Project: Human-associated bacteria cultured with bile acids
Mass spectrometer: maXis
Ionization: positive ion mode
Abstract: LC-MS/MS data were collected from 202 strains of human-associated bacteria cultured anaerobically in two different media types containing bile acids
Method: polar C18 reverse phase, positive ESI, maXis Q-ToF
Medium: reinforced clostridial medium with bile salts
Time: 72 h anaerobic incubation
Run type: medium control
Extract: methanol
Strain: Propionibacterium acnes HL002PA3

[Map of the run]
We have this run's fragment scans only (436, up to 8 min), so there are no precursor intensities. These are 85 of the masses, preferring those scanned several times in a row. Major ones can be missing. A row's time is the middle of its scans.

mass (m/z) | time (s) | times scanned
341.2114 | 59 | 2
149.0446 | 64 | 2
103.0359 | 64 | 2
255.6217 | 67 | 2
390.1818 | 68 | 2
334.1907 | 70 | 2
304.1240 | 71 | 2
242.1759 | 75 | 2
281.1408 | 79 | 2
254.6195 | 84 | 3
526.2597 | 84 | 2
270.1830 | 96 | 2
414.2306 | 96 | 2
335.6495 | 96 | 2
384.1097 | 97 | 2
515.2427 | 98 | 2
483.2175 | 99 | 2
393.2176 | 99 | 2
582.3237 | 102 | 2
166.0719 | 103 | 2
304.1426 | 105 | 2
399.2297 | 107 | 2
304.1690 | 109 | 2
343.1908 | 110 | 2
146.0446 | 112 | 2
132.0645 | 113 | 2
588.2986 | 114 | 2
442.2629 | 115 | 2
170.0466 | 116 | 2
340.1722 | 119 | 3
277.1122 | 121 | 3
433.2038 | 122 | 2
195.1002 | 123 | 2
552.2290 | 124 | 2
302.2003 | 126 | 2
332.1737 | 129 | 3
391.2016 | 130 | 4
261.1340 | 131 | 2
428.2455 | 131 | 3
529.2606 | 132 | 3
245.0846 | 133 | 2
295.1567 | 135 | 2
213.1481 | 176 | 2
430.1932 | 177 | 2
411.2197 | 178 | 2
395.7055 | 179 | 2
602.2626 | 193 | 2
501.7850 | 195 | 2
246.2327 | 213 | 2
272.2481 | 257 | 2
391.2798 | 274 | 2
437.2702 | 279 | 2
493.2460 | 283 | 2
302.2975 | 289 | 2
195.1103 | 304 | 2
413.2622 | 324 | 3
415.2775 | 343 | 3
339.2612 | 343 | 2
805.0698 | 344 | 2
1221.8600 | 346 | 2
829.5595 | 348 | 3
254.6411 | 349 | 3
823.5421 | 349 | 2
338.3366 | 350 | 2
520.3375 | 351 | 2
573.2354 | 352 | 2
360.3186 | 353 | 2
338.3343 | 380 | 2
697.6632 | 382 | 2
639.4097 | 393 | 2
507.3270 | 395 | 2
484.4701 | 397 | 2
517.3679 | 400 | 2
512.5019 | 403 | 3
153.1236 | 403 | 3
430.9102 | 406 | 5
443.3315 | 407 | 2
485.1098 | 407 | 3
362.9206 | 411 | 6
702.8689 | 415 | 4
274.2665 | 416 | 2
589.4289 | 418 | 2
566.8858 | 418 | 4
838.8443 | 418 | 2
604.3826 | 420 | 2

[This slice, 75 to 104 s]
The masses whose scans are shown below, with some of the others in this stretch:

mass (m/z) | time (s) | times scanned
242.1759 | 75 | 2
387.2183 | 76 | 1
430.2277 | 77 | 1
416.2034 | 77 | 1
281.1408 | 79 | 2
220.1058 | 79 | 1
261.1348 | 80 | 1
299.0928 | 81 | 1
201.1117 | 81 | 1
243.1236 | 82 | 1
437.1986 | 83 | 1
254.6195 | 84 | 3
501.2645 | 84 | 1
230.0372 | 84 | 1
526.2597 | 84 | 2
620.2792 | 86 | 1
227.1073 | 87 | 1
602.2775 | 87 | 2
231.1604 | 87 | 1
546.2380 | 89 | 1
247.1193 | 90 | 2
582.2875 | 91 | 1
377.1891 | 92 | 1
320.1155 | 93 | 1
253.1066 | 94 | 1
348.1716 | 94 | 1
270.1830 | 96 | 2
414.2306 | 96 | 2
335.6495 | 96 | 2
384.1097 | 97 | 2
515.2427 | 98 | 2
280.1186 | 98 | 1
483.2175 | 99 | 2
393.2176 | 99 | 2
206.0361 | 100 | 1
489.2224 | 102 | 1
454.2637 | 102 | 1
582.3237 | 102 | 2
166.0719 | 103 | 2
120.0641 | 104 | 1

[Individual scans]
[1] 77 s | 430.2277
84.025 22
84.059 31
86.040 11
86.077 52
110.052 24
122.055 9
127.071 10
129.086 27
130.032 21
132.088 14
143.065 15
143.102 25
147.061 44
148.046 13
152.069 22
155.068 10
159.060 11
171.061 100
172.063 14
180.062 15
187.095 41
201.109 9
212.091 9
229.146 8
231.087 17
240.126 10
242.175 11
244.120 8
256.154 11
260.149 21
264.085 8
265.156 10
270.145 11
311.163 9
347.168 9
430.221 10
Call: Ion formula probably C18H32N5O7+. A better scan would help confirm this.

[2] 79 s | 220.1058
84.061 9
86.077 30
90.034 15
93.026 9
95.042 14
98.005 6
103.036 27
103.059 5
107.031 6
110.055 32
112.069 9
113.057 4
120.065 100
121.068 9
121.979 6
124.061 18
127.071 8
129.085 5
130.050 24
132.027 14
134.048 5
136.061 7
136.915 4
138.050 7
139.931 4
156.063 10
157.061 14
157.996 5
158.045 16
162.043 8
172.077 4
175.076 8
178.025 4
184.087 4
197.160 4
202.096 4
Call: No confident formula. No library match.

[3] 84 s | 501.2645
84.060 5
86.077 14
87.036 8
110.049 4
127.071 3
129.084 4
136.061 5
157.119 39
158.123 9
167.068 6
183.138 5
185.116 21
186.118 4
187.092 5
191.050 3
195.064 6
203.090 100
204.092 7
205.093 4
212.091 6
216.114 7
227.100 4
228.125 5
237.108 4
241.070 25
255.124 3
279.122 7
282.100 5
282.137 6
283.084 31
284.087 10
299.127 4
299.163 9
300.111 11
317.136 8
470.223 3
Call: Ion C21H37N6O8+, likely [M+H]+ of C21H36N6O8; structure open. A better scan would help confirm this.
Annotated peaks: 279.122 C15H19O5+; 241.070 C11H13O6+; 216.114 C12H14N3O+; 212.091 C10H14NO4+; 203.090 C9H15O5+; 183.138 C11H19O2+

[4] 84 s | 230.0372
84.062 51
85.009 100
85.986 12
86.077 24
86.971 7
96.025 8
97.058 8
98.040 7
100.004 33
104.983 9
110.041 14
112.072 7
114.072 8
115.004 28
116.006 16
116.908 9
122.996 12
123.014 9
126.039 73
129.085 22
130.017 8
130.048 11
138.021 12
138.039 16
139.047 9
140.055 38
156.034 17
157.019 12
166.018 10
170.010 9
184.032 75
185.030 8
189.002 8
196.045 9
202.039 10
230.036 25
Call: Neutral losses: CH2O2 to 184.032. Fragments with one fitting formula: 100.004 C3H2NO3+. No confident formula. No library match.

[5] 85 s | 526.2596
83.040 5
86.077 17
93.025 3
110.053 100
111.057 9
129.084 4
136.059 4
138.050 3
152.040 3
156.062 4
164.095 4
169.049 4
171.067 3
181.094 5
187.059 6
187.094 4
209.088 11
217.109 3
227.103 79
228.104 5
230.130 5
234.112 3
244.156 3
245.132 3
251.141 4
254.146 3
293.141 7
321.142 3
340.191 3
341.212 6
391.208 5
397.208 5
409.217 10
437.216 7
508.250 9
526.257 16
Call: Ion formula probably C22H36N7O8+. A better scan would help confirm this. Some main peaks are unassigned, so the spectrum may be mixed.

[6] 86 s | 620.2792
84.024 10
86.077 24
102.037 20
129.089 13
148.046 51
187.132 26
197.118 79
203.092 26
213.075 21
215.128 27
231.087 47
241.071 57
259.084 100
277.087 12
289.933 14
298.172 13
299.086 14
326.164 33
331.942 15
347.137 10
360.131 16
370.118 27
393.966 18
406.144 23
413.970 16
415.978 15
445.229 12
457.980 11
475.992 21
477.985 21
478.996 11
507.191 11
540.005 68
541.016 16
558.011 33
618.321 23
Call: Ion C25H42N5O13+, likely [M+H]+ of C25H41N5O13; structure open. A better scan would help confirm this.
Annotated peaks: 507.191 C19H31N4O12+ loss of C6H11NO; 406.144 C15H24N3O10+; 347.137 C18H21NO6+•; 326.164 C22H20N3+; 298.172 C9H24N5O6+; 213.075 C10H13O5+; 197.118 C11H17O3+

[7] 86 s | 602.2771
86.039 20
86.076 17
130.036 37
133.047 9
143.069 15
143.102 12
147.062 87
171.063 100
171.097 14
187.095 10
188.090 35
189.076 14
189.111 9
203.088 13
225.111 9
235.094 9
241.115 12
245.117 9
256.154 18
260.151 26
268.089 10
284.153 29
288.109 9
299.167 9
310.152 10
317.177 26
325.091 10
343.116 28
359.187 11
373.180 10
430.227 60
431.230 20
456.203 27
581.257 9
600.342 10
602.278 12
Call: Ion C24H40N7O11+, likely [M+H]+ of C24H39N7O11; structure open. A better scan would help confirm this.
Annotated peaks: 602.278 C24H40N7O11+ precursor; 456.203 C14H30N7O10+ loss of C10H10O; 299.167 C8H23N6O6+; 284.153 C17H20N2O2+•; 268.089 C6H14N5O7+; 260.151 C13H18N5O+; 245.117 C15H17O3+; 241.115 C6H17N4O6+; 235.094 C9H11N6O2+

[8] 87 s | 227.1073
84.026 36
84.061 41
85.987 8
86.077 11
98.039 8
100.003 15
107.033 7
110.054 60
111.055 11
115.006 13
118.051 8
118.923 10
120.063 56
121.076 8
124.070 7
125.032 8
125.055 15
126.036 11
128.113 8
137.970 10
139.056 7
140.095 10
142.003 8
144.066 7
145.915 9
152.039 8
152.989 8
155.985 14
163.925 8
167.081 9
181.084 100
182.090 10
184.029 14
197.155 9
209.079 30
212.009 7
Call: Fragments with one fitting formula: 121.076 C7H9N2+. No confident formula. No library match.

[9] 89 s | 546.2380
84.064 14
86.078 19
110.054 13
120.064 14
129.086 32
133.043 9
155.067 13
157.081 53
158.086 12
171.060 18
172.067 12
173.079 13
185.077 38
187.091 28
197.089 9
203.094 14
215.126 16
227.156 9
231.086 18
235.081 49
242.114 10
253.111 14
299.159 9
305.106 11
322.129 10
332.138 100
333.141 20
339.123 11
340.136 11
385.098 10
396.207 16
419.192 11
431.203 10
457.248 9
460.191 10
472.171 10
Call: Ion formula probably C22H36N5O11+. A better scan would help confirm this.
Annotated peaks: 472.171 C20H28N2O11+•; 460.191 C19H30N3O10+ loss of C3H6N2O; 431.203 C19H31N2O9+ loss of C3H5N3O2; 396.207 C14H30N5O8+ loss of C8H6O3; 385.098 C14H17N4O9+ loss of C8H19NO2; 332.138 C17H20N2O5+•; 322.129 C16H20NO6+; 253.111 C16H15NO2+•; 242.114 C10H16N3O4+; 235.081 C9H15O7+; 231.086 C10H15O6+; 203.094 C12H13NO2+•; 185.077 C4H13N2O6+; 155.067 C3H11N2O5+

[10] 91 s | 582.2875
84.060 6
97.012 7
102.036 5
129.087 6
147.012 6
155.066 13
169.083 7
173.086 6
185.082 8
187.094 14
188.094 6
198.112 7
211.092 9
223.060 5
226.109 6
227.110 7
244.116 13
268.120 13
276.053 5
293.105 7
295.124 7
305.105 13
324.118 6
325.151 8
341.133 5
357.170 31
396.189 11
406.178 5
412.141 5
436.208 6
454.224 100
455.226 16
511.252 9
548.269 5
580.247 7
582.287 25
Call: Ion C25H40N7O9+, likely [M+H]+ of C25H39N7O9; structure open. A better scan would help confirm this.
Ranked candidates for C25H39N7O9 [M+H]+: CC(N)C(=O)NCC(=O)N1CCCC1C(=O)N1CC(O)CC1C(=O)NCC(=O)N1CCCC1C(=O)NC(C)C(=O)O (in silico) (0.10); other (0.90)
Annotated peaks: 582.287 C25H40N7O9+ precursor; 511.252 C22H35N6O8+ loss of C3H5NO; 454.224 C15H32N7O9+ loss of C10H8; 406.178 C23H24N3O4+; 324.118 C14H18N3O6+; 268.120 C14H14N5O+; 244.116 C7H14N7O3+; 226.109 C12H12N5+; 211.092 C6H15N2O6+; 198.112 C10H16NO3+; 185.082 C10H9N4+; 155.066 C3H11N2O5+

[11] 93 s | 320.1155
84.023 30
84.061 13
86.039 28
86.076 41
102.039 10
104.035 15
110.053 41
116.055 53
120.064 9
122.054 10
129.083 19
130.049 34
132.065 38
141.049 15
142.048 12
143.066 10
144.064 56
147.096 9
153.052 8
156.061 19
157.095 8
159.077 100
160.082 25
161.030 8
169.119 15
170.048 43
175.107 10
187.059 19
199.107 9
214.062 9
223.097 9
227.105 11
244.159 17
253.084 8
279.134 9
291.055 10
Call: Fragments with one fitting formula: 132.065 C5H10NO3+, 130.049 C5H8NO3+. No confident formula. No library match.

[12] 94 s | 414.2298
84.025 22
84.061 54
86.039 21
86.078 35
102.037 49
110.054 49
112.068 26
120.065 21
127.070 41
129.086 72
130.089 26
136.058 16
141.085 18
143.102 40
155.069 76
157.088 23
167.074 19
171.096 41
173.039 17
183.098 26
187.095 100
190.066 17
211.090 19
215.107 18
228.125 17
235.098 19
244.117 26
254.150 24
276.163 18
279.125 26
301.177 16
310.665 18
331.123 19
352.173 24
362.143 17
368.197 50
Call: Fragments with one fitting formula: 120.065 C4H10NO3+. No confident formula. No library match.

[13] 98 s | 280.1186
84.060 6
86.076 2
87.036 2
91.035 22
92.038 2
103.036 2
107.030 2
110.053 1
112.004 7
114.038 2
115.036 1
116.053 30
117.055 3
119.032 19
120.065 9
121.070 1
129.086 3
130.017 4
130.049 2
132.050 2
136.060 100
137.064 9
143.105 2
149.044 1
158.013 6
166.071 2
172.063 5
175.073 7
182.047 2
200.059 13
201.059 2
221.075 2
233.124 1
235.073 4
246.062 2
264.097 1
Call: Ion formula probably C14H18NO5+. May be an in-source fragment.
Annotated peaks: 136.060 C4H10NO4+ loss of C10H8O; 120.065 C4H10NO3+ loss of C10H8O2; 112.004 C4H2NO3+ loss of C10H16O2

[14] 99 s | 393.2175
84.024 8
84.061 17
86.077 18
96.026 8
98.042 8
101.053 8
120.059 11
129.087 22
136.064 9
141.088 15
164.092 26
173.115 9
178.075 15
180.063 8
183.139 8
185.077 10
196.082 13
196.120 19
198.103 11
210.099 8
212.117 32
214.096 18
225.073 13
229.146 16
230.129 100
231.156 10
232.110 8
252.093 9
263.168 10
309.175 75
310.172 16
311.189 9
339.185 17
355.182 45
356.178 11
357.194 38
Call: Neutral losses: 3 H2O to 339.185. No confident formula. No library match.

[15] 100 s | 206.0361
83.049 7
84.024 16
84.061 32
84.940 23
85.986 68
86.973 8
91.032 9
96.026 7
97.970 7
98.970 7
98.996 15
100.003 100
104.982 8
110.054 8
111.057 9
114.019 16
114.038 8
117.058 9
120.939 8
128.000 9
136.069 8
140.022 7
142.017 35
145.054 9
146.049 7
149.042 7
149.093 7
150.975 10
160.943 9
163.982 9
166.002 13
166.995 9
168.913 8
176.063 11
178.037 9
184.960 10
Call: No confident formula. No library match.

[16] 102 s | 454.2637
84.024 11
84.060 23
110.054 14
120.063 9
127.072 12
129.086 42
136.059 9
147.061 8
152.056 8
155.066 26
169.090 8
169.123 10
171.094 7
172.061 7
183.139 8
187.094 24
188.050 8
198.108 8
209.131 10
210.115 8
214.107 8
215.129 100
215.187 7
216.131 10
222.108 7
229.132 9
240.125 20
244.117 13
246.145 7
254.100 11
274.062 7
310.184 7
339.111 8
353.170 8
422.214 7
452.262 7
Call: Fragments with one fitting formula: 169.123 C10H17O2+. No confident formula. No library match.

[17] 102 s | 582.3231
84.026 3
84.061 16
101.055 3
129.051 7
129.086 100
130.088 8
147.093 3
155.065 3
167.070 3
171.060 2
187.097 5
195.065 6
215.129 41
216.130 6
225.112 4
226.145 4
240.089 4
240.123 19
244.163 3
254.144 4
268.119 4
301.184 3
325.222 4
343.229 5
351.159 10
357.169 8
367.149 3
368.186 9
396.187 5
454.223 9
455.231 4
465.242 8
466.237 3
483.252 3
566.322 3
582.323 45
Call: The ion is C26H44N7O8+. A better scan would help confirm this.

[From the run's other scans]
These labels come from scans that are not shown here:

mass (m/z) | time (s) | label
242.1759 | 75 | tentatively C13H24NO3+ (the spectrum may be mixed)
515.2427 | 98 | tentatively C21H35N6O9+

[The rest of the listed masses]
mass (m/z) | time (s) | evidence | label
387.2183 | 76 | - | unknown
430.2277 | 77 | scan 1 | tentatively C18H32N5O7+
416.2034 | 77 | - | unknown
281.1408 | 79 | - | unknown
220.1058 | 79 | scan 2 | unknown
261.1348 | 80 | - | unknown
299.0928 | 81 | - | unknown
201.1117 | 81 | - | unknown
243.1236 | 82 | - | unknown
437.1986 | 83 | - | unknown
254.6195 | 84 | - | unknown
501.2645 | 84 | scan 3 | probably C21H36N6O8 [M+H]+
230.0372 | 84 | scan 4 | unknown
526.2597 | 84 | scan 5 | tentatively C22H36N7O8+ (the spectrum may be mixed)
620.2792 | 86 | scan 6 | probably C25H41N5O13 [M+H]+
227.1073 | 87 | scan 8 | unknown
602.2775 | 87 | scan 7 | probably C24H39N7O11 [M+H]+
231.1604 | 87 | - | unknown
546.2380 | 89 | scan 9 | tentatively C22H36N5O11+
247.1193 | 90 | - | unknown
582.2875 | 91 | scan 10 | probably C25H39N7O9 [M+H]+
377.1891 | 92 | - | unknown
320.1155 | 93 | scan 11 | unknown
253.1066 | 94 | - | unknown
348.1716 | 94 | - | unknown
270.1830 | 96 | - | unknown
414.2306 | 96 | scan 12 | unknown
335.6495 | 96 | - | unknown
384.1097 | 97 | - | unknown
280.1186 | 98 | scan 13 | tentatively C14H18NO5+
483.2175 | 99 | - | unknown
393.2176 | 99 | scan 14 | unknown
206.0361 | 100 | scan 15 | unknown
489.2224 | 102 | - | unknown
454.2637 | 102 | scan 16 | unknown
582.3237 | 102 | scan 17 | probably C26H44N7O8+
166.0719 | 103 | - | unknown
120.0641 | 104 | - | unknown